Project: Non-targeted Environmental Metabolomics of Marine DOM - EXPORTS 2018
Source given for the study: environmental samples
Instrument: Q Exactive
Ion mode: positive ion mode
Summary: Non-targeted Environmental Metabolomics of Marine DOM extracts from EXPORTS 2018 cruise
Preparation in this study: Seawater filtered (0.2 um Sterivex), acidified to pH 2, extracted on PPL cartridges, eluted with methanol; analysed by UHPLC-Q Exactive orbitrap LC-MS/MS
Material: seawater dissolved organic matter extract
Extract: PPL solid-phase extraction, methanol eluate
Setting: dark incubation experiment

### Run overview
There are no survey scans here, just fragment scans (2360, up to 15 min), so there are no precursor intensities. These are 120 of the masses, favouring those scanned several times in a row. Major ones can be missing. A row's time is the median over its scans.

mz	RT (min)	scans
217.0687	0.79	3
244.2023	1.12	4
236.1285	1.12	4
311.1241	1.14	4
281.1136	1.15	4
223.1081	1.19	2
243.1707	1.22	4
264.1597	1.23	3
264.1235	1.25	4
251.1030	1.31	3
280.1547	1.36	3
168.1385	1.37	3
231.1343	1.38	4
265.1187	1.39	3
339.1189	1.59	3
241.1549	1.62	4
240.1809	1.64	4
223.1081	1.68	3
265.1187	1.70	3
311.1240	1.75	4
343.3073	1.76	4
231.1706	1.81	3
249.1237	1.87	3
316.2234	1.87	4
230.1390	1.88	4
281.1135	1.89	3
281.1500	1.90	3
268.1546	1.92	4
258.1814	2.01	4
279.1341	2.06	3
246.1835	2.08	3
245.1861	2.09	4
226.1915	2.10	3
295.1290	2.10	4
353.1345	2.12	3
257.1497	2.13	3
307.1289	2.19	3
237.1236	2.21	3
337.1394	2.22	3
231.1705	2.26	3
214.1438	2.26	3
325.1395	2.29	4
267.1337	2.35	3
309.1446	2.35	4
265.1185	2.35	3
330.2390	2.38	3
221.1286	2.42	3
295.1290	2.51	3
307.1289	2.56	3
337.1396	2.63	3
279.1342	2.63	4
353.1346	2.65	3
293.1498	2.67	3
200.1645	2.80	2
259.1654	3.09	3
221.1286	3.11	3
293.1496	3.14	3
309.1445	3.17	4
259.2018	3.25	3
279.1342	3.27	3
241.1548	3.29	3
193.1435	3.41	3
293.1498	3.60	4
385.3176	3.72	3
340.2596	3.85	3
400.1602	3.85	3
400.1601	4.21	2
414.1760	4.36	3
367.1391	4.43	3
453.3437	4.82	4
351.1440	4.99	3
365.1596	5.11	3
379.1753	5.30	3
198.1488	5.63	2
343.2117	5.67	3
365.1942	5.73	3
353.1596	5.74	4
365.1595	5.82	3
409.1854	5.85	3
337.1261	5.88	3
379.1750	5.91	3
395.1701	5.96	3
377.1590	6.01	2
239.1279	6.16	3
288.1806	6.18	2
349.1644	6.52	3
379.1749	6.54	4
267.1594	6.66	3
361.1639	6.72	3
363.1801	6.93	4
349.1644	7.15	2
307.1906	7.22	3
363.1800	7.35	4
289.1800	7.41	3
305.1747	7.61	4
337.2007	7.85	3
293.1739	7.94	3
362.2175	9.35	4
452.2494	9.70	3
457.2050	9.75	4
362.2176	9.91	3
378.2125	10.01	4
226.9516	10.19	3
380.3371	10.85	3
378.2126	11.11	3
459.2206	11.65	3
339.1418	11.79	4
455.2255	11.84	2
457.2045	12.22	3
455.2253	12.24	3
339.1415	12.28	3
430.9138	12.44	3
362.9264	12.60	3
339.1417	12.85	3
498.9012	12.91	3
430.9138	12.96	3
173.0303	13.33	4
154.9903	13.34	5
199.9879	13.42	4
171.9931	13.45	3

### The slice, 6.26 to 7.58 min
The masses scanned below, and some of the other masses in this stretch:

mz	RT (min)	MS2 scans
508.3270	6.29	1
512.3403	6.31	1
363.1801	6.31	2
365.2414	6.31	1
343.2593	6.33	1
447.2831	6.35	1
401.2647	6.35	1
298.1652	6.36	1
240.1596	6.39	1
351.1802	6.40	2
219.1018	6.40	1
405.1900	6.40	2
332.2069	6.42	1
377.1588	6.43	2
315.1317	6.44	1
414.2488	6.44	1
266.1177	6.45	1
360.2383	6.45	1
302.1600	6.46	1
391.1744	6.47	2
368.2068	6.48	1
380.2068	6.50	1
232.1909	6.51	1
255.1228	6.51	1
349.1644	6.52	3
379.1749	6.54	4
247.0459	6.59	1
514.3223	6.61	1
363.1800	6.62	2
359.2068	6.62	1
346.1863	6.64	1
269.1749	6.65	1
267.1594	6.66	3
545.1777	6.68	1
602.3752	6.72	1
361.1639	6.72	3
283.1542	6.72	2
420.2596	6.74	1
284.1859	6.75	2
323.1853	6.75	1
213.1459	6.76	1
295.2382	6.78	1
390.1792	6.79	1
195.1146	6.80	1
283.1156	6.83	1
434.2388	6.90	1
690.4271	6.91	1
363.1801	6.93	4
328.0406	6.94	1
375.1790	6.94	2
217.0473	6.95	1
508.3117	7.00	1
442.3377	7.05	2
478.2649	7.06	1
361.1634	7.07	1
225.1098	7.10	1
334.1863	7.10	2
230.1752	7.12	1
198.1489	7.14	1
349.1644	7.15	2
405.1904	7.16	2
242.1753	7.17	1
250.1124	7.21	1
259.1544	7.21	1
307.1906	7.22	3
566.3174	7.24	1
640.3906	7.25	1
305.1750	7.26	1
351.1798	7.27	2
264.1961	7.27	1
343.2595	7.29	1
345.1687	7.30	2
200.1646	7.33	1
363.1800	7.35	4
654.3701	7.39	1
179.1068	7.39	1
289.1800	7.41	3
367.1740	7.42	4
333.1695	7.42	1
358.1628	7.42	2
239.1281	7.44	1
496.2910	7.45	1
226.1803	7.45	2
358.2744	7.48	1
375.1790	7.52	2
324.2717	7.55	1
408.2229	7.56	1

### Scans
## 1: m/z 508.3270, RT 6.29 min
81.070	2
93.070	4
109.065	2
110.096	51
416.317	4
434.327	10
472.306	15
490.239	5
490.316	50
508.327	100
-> The ion is C28H46NO7+. Estimated probability 1.00.
Fragment ions: 508.327 = precursor | 490.316 = C28H44NO6+ (H2O lost) | 472.306 = C28H42NO5+ (2 H2O lost) | 434.327 = C26H44NO4+ (C2H2O3 lost) | 416.317 = C26H42NO3+ (C2H4O4 lost) | 110.096 = C7H12N+ | 109.065 = C7H9O+ | 93.070 = C7H9+ | 81.070 = C6H9+

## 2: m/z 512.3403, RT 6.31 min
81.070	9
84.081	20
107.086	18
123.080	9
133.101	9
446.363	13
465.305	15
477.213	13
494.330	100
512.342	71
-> Ion formula probably C28H50NO5S+. Estimated probability 0.88.
Fragment ions: 512.342 = precursor | 494.330 = C28H48NO4S+ (H2O lost) | 465.305 = C27H45O4S+ (CH5NO lost) | 446.363 = C28H48NO3+ (H2O2S lost) | 133.101 = C10H13+ | 107.086 = C8H11+ | 84.081 = C5H10N+ | 81.070 = C6H9+

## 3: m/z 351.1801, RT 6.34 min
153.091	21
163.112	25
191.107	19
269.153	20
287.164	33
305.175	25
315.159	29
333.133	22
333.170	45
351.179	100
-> Ion C19H27O6+, likely [M+H]+ of C19H26O6; structure open. Estimated probability 0.92.
Fragment ions: 351.179 = precursor | 333.170 = C19H25O5+ (H2O lost) | 315.159 = C19H23O4+ (2 H2O lost) | 305.175 = C18H25O4+ (CH2O2 lost) | 287.164 = C18H23O3+ (CH2O2 + H2O lost) | 269.153 = C18H21O2+ | 191.107 = C12H15O2+ | 163.112 = C11H15O+ | 153.091 = C9H13O2+

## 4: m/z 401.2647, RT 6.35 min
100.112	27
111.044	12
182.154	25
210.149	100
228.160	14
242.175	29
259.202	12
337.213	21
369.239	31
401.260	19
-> Ion C20H37N2O6+, likely [M+H]+ of C20H36N2O6; structure open. Estimated probability 0.97.
Fragment ions: 401.260 = precursor | 369.239 = C19H33N2O5+ (CH4O lost) | 337.213 = C18H29N2O4+ | 259.202 = C13H27N2O3+ | 242.175 = C13H24NO3+ | 228.160 = C12H22NO3+ | 210.149 = C12H20NO2+ | 182.154 = C11H20NO+ | 111.044 = C6H7O2+ | 100.112 = C6H14N+
Ranked candidates for C20H36N2O6 [M+H]+: COC(=O)CCCCC(=O)NCCCCCCNC(=O)CCCCC(=O)OC 24% | O=C(O)CCCCCC(=O)NCCCCCCNC(=O)CCCCCC(=O)O 3% | not listed 73%

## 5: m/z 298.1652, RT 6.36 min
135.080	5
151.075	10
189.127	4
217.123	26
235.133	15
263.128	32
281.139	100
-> Level 3: related to the [M+NH4]+ ion of Ambrosic acid, C=C(C(=O)O)C1CC2(C)C(=O)CCC23OC1CC3C, with +O (+15.9949 Da). Formula C15H20O5, [M+NH4]+. The scaffold is a hypothesis.
Fragment ions: 281.139 = C15H21O5+ (NH3 lost) | 263.128 = C15H19O4+ (H2O + NH3 lost) | 235.133 = C14H19O3+ (CH5NO2 lost) | 217.123 = C14H17O2+ | 189.127 = C13H17O+ | 135.080 = C9H11O+

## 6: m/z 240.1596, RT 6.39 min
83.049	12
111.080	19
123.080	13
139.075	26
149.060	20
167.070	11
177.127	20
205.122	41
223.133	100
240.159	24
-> The ion is C13H22NO3+. Estimated probability 1.00.
Fragment ions: 240.159 = precursor | 223.133 = C13H19O3+ (NH3 lost) | 205.122 = C13H17O2+ (H2O + NH3 lost) | 177.127 = C12H17O+ (CH5NO2 lost) | 167.070 = C9H11O3+ (C4H11N lost) | 139.075 = C8H11O2+ | 111.080 = C7H11O+ | 83.049 = C5H7O+

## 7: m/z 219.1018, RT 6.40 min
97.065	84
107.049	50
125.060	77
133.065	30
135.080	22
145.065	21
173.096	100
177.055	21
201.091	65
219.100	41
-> The ion is C13H15O3+. Estimated probability 1.00.
Fragment ions: 219.100 = precursor | 201.091 = C13H13O2+ (H2O lost) | 177.055 = C10H9O3+ (C3H6 lost) | 173.096 = C12H13O+ (CH2O2 lost) | 145.065 = C10H9O+ (C3H6O2 lost) | 135.080 = C9H11O+ (C4H4O2 lost) | 133.065 = C9H9O+ (C4H6O2 lost) | 125.060 = C7H9O2+ (C6H6O lost) | 107.049 = C7H7O+ | 97.065 = C6H9O+

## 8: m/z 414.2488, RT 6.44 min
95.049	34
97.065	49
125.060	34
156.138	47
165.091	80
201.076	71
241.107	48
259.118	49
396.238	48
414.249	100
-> The ion is C21H36NO7+. Estimated probability 1.00.
Fragment ions: 414.249 = precursor | 396.238 = C21H34NO6+ (H2O lost) | 259.118 = C12H19O6+ | 241.107 = C12H17O5+ | 201.076 = C9H13O5+ | 165.091 = C10H13O2+ | 156.138 = C9H18NO+ | 125.060 = C7H9O2+ | 97.065 = C6H9O+ | 95.049 = C6H7O+

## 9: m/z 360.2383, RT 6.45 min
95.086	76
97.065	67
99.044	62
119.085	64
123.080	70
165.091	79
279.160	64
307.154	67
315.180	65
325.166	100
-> Ion formula probably C18H34NO6+. This spectrum alone may not be enough to confirm it. Estimated probability 0.62.
Fragment ions: 315.180 = C16H27O6+ (C2H7N lost) | 279.160 = C16H23O4+ | 165.091 = C10H13O2+ | 119.085 = C9H11+ | 99.044 = C5H7O2+ | 97.065 = C6H9O+ | 95.086 = C7H11+

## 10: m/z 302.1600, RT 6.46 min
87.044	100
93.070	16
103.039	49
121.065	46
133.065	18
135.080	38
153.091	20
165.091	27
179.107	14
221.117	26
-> Ion C14H24NO6+, likely [M+NH4]+ of C14H20O6; structure open. Estimated probability 0.96.
Fragment ions: 221.117 = C13H17O3+ | 179.107 = C11H15O2+ | 165.091 = C10H13O2+ | 153.091 = C9H13O2+ | 135.080 = C9H11O+ | 133.065 = C9H9O+ | 121.065 = C8H9O+ | 103.039 = C4H7O3+ | 93.070 = C7H9+ | 87.044 = C4H7O2+

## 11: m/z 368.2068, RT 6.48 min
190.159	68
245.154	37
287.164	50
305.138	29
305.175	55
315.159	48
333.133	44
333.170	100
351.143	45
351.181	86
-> The ion is C19H30NO6+. Estimated probability 1.00.
Fragment ions: 351.181 = C19H27O6+ (NH3 lost) | 333.170 = C19H25O5+ (H2O + NH3 lost) | 315.159 = C19H23O4+ (2 H2O + NH3 lost) | 305.175 = C18H25O4+ (CH5NO2 lost) | 305.138 = C17H21O5+ | 287.164 = C18H23O3+ | 245.154 = C16H21O2+ | 190.159 = C13H20N+

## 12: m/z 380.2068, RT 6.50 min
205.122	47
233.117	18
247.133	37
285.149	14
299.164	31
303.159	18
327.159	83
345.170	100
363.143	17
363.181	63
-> Ion C20H30NO6+, likely [M+NH4]+ of C20H26O6; structure open. Estimated probability 0.99.
Fragment ions: 363.181 = C20H27O6+ (NH3 lost) | 345.170 = C20H25O5+ (H2O + NH3 lost) | 327.159 = C20H23O4+ (2 H2O + NH3 lost) | 303.159 = C18H23O4+ (C2H7NO2 lost) | 299.164 = C19H23O3+ | 285.149 = C18H21O3+ | 247.133 = C15H19O3+ | 233.117 = C14H17O3+ | 205.122 = C13H17O2+

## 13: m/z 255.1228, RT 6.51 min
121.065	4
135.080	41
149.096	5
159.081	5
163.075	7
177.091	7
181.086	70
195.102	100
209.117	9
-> Ion C13H19O5+, likely [M+H]+ of C13H18O5; structure open. Estimated probability 0.93.
Fragment ions: 209.117 = C12H17O3+ (CH2O2 lost) | 195.102 = C11H15O3+ (C2H4O2 lost) | 181.086 = C10H13O3+ (C3H6O2 lost) | 177.091 = C11H13O2+ (C2H6O3 lost) | 163.075 = C10H11O2+ (C3H8O3 lost) | 159.081 = C11H11O+ | 149.096 = C10H13O+ | 135.080 = C9H11O+ | 121.065 = C8H9O+

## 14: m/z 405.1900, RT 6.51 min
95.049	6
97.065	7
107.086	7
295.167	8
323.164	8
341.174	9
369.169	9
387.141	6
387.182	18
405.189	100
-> Ion formula probably C22H29O7+. Estimated probability 0.86.
Fragment ions: 405.189 = precursor | 387.182 = C22H27O6+ (H2O lost) | 369.169 = C22H25O5+ (2 H2O lost) | 341.174 = C21H25O4+ (CH2O2 + H2O lost) | 323.164 = C21H23O3+ | 107.086 = C8H11+ | 97.065 = C6H9O+ | 95.049 = C6H7O+

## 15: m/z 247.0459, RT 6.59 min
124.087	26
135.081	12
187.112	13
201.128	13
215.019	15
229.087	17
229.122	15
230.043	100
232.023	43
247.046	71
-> Ion formula probably C10H15O3S2+. This spectrum alone may not be enough to confirm it. Estimated probability 0.58.
Fragment ions: 247.046 = precursor | 232.023 = C9H12O3S2+• | 230.043 = C10H14O2S2+• | 215.019 = C9H11O2S2+ (CH4O lost) | 135.081 = C9H11O+

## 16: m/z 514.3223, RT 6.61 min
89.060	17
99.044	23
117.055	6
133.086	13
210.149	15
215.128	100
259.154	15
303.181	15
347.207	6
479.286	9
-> Ion C23H48NO11+, likely [M+NH4]+ of C23H44O11; structure open. Estimated probability 0.93.
Fragment ions: 479.286 = C23H43O10+ (H2O + NH3 lost) | 259.154 = C13H23O5+ | 215.128 = C11H19O4+ | 210.149 = C12H20NO2+ | 133.086 = C6H13O3+ | 117.055 = C5H9O3+ | 99.044 = C5H7O2+ | 89.060 = C4H9O2+

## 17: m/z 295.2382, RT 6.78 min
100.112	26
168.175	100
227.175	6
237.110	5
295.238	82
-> The ion is C17H31N2O2+. Estimated probability 0.97.
Fragment ions: 295.238 = precursor | 227.175 = C12H23N2O2+ (C5H8 lost) | 168.175 = C11H22N+ | 100.112 = C6H14N+

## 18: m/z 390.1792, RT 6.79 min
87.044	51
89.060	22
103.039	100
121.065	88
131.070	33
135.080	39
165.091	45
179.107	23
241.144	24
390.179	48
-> Ion C21H25N3NaO3+, likely [M+Na]+ of C21H25N3O3; structure open. This ion alone may not settle the call. Estimated probability 0.74.
Fragment ions: 390.179 = precursor | 241.144 = C14H20NNaO+• | 179.107 = C11H15O2+ | 165.091 = C10H13O2+ | 135.080 = C9H11O+ | 131.070 = C6H11O3+ | 121.065 = C8H9O+ | 103.039 = C4H7O3+ | 87.044 = C4H7O2+

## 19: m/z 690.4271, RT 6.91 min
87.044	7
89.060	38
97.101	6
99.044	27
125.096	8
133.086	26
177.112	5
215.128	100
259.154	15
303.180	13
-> Ion C31H64NO15+, likely [M+NH4]+ of C31H60O15; structure open. Estimated probability 0.96.
Fragment ions: 303.180 = C15H27O6+ | 259.154 = C13H23O5+ | 215.128 = C11H19O4+ | 177.112 = C8H17O4+ | 133.086 = C6H13O3+ | 125.096 = C8H13O+ | 99.044 = C5H7O2+ | 97.101 = C7H13+ | 89.060 = C4H9O2+ | 87.044 = C4H7O2+
Ranked candidates for C31H60O15 [M+NH4]+: O=C(O)CCCCCCCC(=O)OCCOCCOCCOCCOCCOCCOCCOCCOCCOCCOCCO (in silico) 20% | not listed 80%

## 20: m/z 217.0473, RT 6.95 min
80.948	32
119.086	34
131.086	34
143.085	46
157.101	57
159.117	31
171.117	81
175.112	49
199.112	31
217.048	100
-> Not annotated.

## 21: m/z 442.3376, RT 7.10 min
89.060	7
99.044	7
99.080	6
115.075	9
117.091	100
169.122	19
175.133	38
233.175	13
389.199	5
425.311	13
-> Likely PPG (7), CC(O)COC(C)COC(C)COC(C)COC(C)COC(C)COC(C)CO (C21H44O8, [M+NH4]+). Estimated probability 0.72.
Fragment ions: 425.311 = C21H45O8+ (NH3 lost) | 233.175 = C12H25O4+ | 175.133 = C9H19O3+ | 169.122 = C10H17O2+ | 117.091 = C6H13O2+ | 115.075 = C6H11O2+ | 99.080 = C6H11O+ | 99.044 = C5H7O2+ | 89.060 = C4H9O2+ (piece *COC(C)CO)
Ranked candidates for C21H44O8 [M+NH4]+: PPG (7), CC(O)COC(C)COC(C)COC(C)COC(C)COC(C)COC(C)CO 72% | CC(O)COCC(C)OCC(C)OCC(C)OCC(C)OCC(C)OCC(C)O 4% | not listed 24%

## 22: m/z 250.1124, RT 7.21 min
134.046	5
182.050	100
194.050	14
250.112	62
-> [M+H]+ of C11H15N5S; best candidate, uncertain: N-(3-methylbut-2-enyl)-2-methylsulfanyl-7H-purin-6-amine, CSc1nc(NCC=C(C)C)c2[nH]cnc2n1. Estimated probability 0.61.
Fragment ions: 250.112 = precursor | 194.050 = C7H8N5S+ (C4H8 lost) | 182.050 = C6H8N5S+ (C5H8 lost) | 134.046 = C5H4N5+
Ranked candidates for C11H15N5S [M+H]+: N-(3-methylbut-2-enyl)-2-methylsulfanyl-7H-purin-6-amine, CSc1nc(NCC=C(C)C)c2[nH]cnc2n1 61% | not listed 39%

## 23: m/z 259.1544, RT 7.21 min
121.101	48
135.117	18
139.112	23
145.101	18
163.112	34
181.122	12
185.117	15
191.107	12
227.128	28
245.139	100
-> Ion C13H23O5+, likely [M+H]+ of C13H22O5; structure open. Estimated probability 0.96.
Fragment ions: 245.139 = C12H21O5+ (CH2 lost) | 227.128 = C12H19O4+ (CH4O lost) | 191.107 = C12H15O2+ | 185.117 = C10H17O3+ (C3H6O2 lost) | 181.122 = C11H17O2+ (C2H6O3 lost) | 163.112 = C11H15O+ | 145.101 = C11H13+ | 139.112 = C9H15O+ | 135.117 = C10H15+ | 121.101 = C9H13+

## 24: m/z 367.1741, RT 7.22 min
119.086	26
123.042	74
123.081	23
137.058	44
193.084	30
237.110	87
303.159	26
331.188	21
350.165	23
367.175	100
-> The ion is C19H27O7+. This scan alone may not settle the call. Estimated probability 0.97.
Fragment ions: 367.175 = precursor | 303.159 = C18H23O4+ (CH2O2 + H2O lost) | 119.086 = C9H11+

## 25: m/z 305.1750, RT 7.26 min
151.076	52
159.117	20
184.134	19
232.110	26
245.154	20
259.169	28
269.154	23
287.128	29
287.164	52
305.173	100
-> Neutral losses: H2O to 287.164, 2 H2O to 269.154, CH2O2 to 259.169, C6H10O4 to 159.117. Low-mass fragments fit 159.117 C12H15+, 151.076 C9H11O2+.

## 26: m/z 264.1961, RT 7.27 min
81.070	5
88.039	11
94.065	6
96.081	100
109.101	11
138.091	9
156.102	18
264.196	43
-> The ion is C16H26NO2+. Estimated probability 0.99.
Fragment ions: 264.196 = precursor | 156.102 = C8H14NO2+ | 138.091 = C8H12NO+ | 109.101 = C8H13+ | 96.081 = C6H10N+ | 94.065 = C6H8N+ | 88.039 = C3H6NO2+ | 81.070 = C6H9+

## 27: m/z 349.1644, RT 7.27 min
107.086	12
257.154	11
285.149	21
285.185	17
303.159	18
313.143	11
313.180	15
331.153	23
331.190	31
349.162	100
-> Neutral losses: H2O to 331.153, 2 H2O to 313.143, CH2O2 to 303.159, CH2O2 + H2O to 285.149. Low-mass fragments fit 107.086 C8H11+.

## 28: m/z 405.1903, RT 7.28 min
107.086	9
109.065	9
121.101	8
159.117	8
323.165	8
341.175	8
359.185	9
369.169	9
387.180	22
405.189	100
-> Ion C22H29O7+, likely [M+H]+ of C22H28O7; structure open. Estimated probability 0.85.
Fragment ions: 405.189 = precursor | 387.180 = C22H27O6+ (H2O lost) | 369.169 = C22H25O5+ (2 H2O lost) | 359.185 = C21H27O5+ (CH2O2 lost) | 341.175 = C21H25O4+ (CH2O2 + H2O lost) | 323.165 = C21H23O3+ | 159.117 = C12H15+ | 121.101 = C9H13+ | 109.065 = C7H9O+ | 107.086 = C8H11+

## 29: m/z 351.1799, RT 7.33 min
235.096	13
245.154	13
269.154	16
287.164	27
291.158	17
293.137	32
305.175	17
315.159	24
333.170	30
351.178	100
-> Ion C19H27O6+, likely [M+H]+ of C19H26O6; structure open. This scan alone may not settle the call. Estimated probability 0.76.
Fragment ions: 351.178 = precursor | 333.170 = C19H25O5+ (H2O lost) | 315.159 = C19H23O4+ (2 H2O lost) | 305.175 = C18H25O4+ (CH2O2 lost) | 287.164 = C18H23O3+ (CH2O2 + H2O lost) | 269.154 = C18H21O2+ | 245.154 = C16H21O2+

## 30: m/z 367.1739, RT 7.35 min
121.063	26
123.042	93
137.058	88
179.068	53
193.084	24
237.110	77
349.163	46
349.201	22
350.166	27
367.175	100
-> Ion formula probably C17H28NaO7+. Estimated probability 0.76.
Fragment ions: 367.175 = precursor | 349.163 = C17H26NaO6+ (H2O lost) | 237.110 = C11H18NaO4+ | 193.084 = C9H14NaO3+ | 179.068 = C8H12NaO3+ | 137.058 = C6H10NaO2+ | 123.042 = C5H8NaO2+ | 121.063 = C6H10NaO+

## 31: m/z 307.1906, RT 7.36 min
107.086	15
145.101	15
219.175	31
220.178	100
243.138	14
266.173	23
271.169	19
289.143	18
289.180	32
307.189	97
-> The ion is C18H27O4+. Estimated probability 0.99.
Fragment ions: 307.189 = precursor | 289.180 = C18H25O3+ (H2O lost) | 271.169 = C18H23O2+ (2 H2O lost) | 243.138 = C16H19O2+ | 219.175 = C15H23O+ (C3H4O3 lost) | 145.101 = C11H13+ | 107.086 = C8H11+

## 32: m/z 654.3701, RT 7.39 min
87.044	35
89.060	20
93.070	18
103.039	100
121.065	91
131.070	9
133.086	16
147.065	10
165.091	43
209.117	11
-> [M+NH4]+ of C30H52O14; best candidate, uncertain: O=C(O)COCCOCCOCCOCCOCCOCCOCCOCCOCCOCCOCCOc1ccccc1. Estimated probability 0.59. Class: Benzene and substituted derivatives.
Fragment ions: 209.117 = C12H17O3+ | 165.091 = C10H13O2+ | 147.065 = C6H11O4+ | 133.086 = C6H13O3+ | 131.070 = C6H11O3+ | 121.065 = C8H9O+ | 103.039 = C4H7O3+ | 93.070 = C7H9+ | 89.060 = C4H9O2+ | 87.044 = C4H7O2+
Ranked candidates for C30H52O14 [M+NH4]+: O=C(O)COCCOCCOCCOCCOCCOCCOCCOCCOCCOCCOCCOc1ccccc1 59% | not listed 41%

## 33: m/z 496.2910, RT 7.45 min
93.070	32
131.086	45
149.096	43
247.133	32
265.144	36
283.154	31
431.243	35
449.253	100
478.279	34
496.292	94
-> The ion is C26H42NO8+. Estimated probability 0.98.
Fragment ions: 496.292 = precursor | 478.279 = C26H40NO7+ (H2O lost) | 449.253 = C25H37O7+ (CH5NO lost) | 431.243 = C25H35O6+ | 283.154 = C15H23O5+ | 265.144 = C15H21O4+ | 247.133 = C15H19O3+ | 149.096 = C10H13O+ | 131.086 = C10H11+ | 93.070 = C7H9+

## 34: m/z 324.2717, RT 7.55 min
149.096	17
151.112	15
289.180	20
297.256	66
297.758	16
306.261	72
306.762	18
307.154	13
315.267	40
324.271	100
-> Neutral losses: H2O to 306.261.

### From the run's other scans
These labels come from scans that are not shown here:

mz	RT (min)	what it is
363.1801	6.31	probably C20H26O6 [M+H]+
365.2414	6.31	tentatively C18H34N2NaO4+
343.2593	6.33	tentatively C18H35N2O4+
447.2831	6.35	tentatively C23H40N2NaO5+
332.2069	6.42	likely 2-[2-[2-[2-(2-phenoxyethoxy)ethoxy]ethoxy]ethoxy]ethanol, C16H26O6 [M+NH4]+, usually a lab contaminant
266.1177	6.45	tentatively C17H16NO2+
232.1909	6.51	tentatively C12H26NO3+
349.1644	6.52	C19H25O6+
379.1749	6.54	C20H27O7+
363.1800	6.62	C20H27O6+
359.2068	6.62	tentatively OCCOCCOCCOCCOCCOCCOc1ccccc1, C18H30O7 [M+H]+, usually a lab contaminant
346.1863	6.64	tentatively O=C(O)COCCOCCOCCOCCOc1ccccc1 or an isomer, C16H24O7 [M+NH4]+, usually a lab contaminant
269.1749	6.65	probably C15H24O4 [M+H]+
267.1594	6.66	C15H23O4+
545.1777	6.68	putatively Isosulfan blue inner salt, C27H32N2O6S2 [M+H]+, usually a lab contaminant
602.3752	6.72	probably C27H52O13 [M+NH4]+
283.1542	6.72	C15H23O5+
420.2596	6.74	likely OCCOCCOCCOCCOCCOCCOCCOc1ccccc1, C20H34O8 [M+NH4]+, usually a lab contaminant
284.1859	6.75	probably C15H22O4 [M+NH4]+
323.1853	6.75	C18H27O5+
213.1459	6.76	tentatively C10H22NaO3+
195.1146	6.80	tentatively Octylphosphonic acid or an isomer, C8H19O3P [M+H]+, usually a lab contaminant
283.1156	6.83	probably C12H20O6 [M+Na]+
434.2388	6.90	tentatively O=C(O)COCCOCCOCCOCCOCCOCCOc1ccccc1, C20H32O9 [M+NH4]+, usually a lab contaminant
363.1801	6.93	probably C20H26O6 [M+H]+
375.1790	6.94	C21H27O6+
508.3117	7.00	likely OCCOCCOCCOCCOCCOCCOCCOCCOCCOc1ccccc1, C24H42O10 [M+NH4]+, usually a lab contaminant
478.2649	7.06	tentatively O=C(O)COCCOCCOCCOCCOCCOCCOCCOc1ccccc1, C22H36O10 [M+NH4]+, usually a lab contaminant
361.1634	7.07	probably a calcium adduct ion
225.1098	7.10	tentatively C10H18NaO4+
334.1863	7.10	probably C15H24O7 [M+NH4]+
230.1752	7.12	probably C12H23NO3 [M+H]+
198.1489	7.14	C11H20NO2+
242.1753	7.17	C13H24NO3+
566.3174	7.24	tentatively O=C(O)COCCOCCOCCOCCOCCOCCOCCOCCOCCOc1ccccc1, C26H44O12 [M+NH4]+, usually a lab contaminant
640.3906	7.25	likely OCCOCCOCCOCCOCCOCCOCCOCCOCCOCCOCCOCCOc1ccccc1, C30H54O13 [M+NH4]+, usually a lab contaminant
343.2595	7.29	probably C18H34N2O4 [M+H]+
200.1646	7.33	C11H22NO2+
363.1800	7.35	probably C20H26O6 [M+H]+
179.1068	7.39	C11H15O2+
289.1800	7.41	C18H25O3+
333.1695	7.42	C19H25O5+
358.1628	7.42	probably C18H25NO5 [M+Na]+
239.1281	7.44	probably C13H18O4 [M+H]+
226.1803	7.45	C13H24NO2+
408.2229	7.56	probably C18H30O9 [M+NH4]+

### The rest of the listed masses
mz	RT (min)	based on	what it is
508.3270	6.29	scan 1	C28H46NO7+
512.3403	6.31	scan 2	tentatively C28H50NO5S+
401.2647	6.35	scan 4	probably C20H36N2O6 [M+H]+
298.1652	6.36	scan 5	probably C15H20O5 [M+NH4]+
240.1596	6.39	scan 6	C13H22NO3+
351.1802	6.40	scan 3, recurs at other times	probably C19H26O6 [M+H]+ (perhaps background, or a peak's tail)
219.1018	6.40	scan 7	C13H15O3+
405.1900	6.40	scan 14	tentatively C22H29O7+
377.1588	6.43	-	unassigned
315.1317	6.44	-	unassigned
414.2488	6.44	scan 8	C21H36NO7+
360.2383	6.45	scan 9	tentatively C18H34NO6+
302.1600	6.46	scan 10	probably C14H20O6 [M+NH4]+, in a PEG-type series, so probably a contaminant
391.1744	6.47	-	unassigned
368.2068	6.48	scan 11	C19H30NO6+
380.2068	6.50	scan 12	probably C20H26O6 [M+NH4]+
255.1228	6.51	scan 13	probably C13H18O5 [M+H]+
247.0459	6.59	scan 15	tentatively C10H15O3S2+
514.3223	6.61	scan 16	probably C23H44O11 [M+NH4]+
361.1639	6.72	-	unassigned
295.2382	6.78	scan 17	C17H31N2O2+
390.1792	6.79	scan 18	probably C21H25N3O3 [M+Na]+
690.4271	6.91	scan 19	probably C31H60O15 [M+NH4]+
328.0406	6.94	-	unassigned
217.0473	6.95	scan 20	unassigned
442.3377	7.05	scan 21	likely PPG (7), C21H44O8 [M+NH4]+, usually a lab contaminant
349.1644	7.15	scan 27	unassigned
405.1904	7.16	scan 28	probably C22H28O7 [M+H]+
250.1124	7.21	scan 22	tentatively N-(3-methylbut-2-enyl)-2-methylsulfanyl-7H-purin-6-amine, C11H15N5S [M+H]+
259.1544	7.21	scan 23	probably C13H22O5 [M+H]+
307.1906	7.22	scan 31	C18H27O4+
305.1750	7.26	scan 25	unassigned
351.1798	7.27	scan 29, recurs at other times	probably C19H26O6 [M+H]+ (perhaps background, or a peak's tail)
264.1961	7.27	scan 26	C16H26NO2+
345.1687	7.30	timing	probably [M+H-H2O]+ of the molecule that gives 363.1800 (C20H26O6)
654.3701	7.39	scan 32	tentatively O=C(O)COCCOCCOCCOCCOCCOCCOCCOCCOCCOCCOCCOc1ccccc1, C30H52O14 [M+NH4]+, usually a lab contaminant
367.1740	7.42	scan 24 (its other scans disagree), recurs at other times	probably C19H27O7+ (perhaps background, or a peak's tail)
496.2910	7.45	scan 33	C26H42NO8+
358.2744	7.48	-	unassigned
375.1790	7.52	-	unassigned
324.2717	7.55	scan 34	unassigned

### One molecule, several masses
- At 7.35 min, 2 masses probably come from one molecule, C20H26O6: 363.1800 [M+H]+ and 345.1687 [M+H-H2O]+.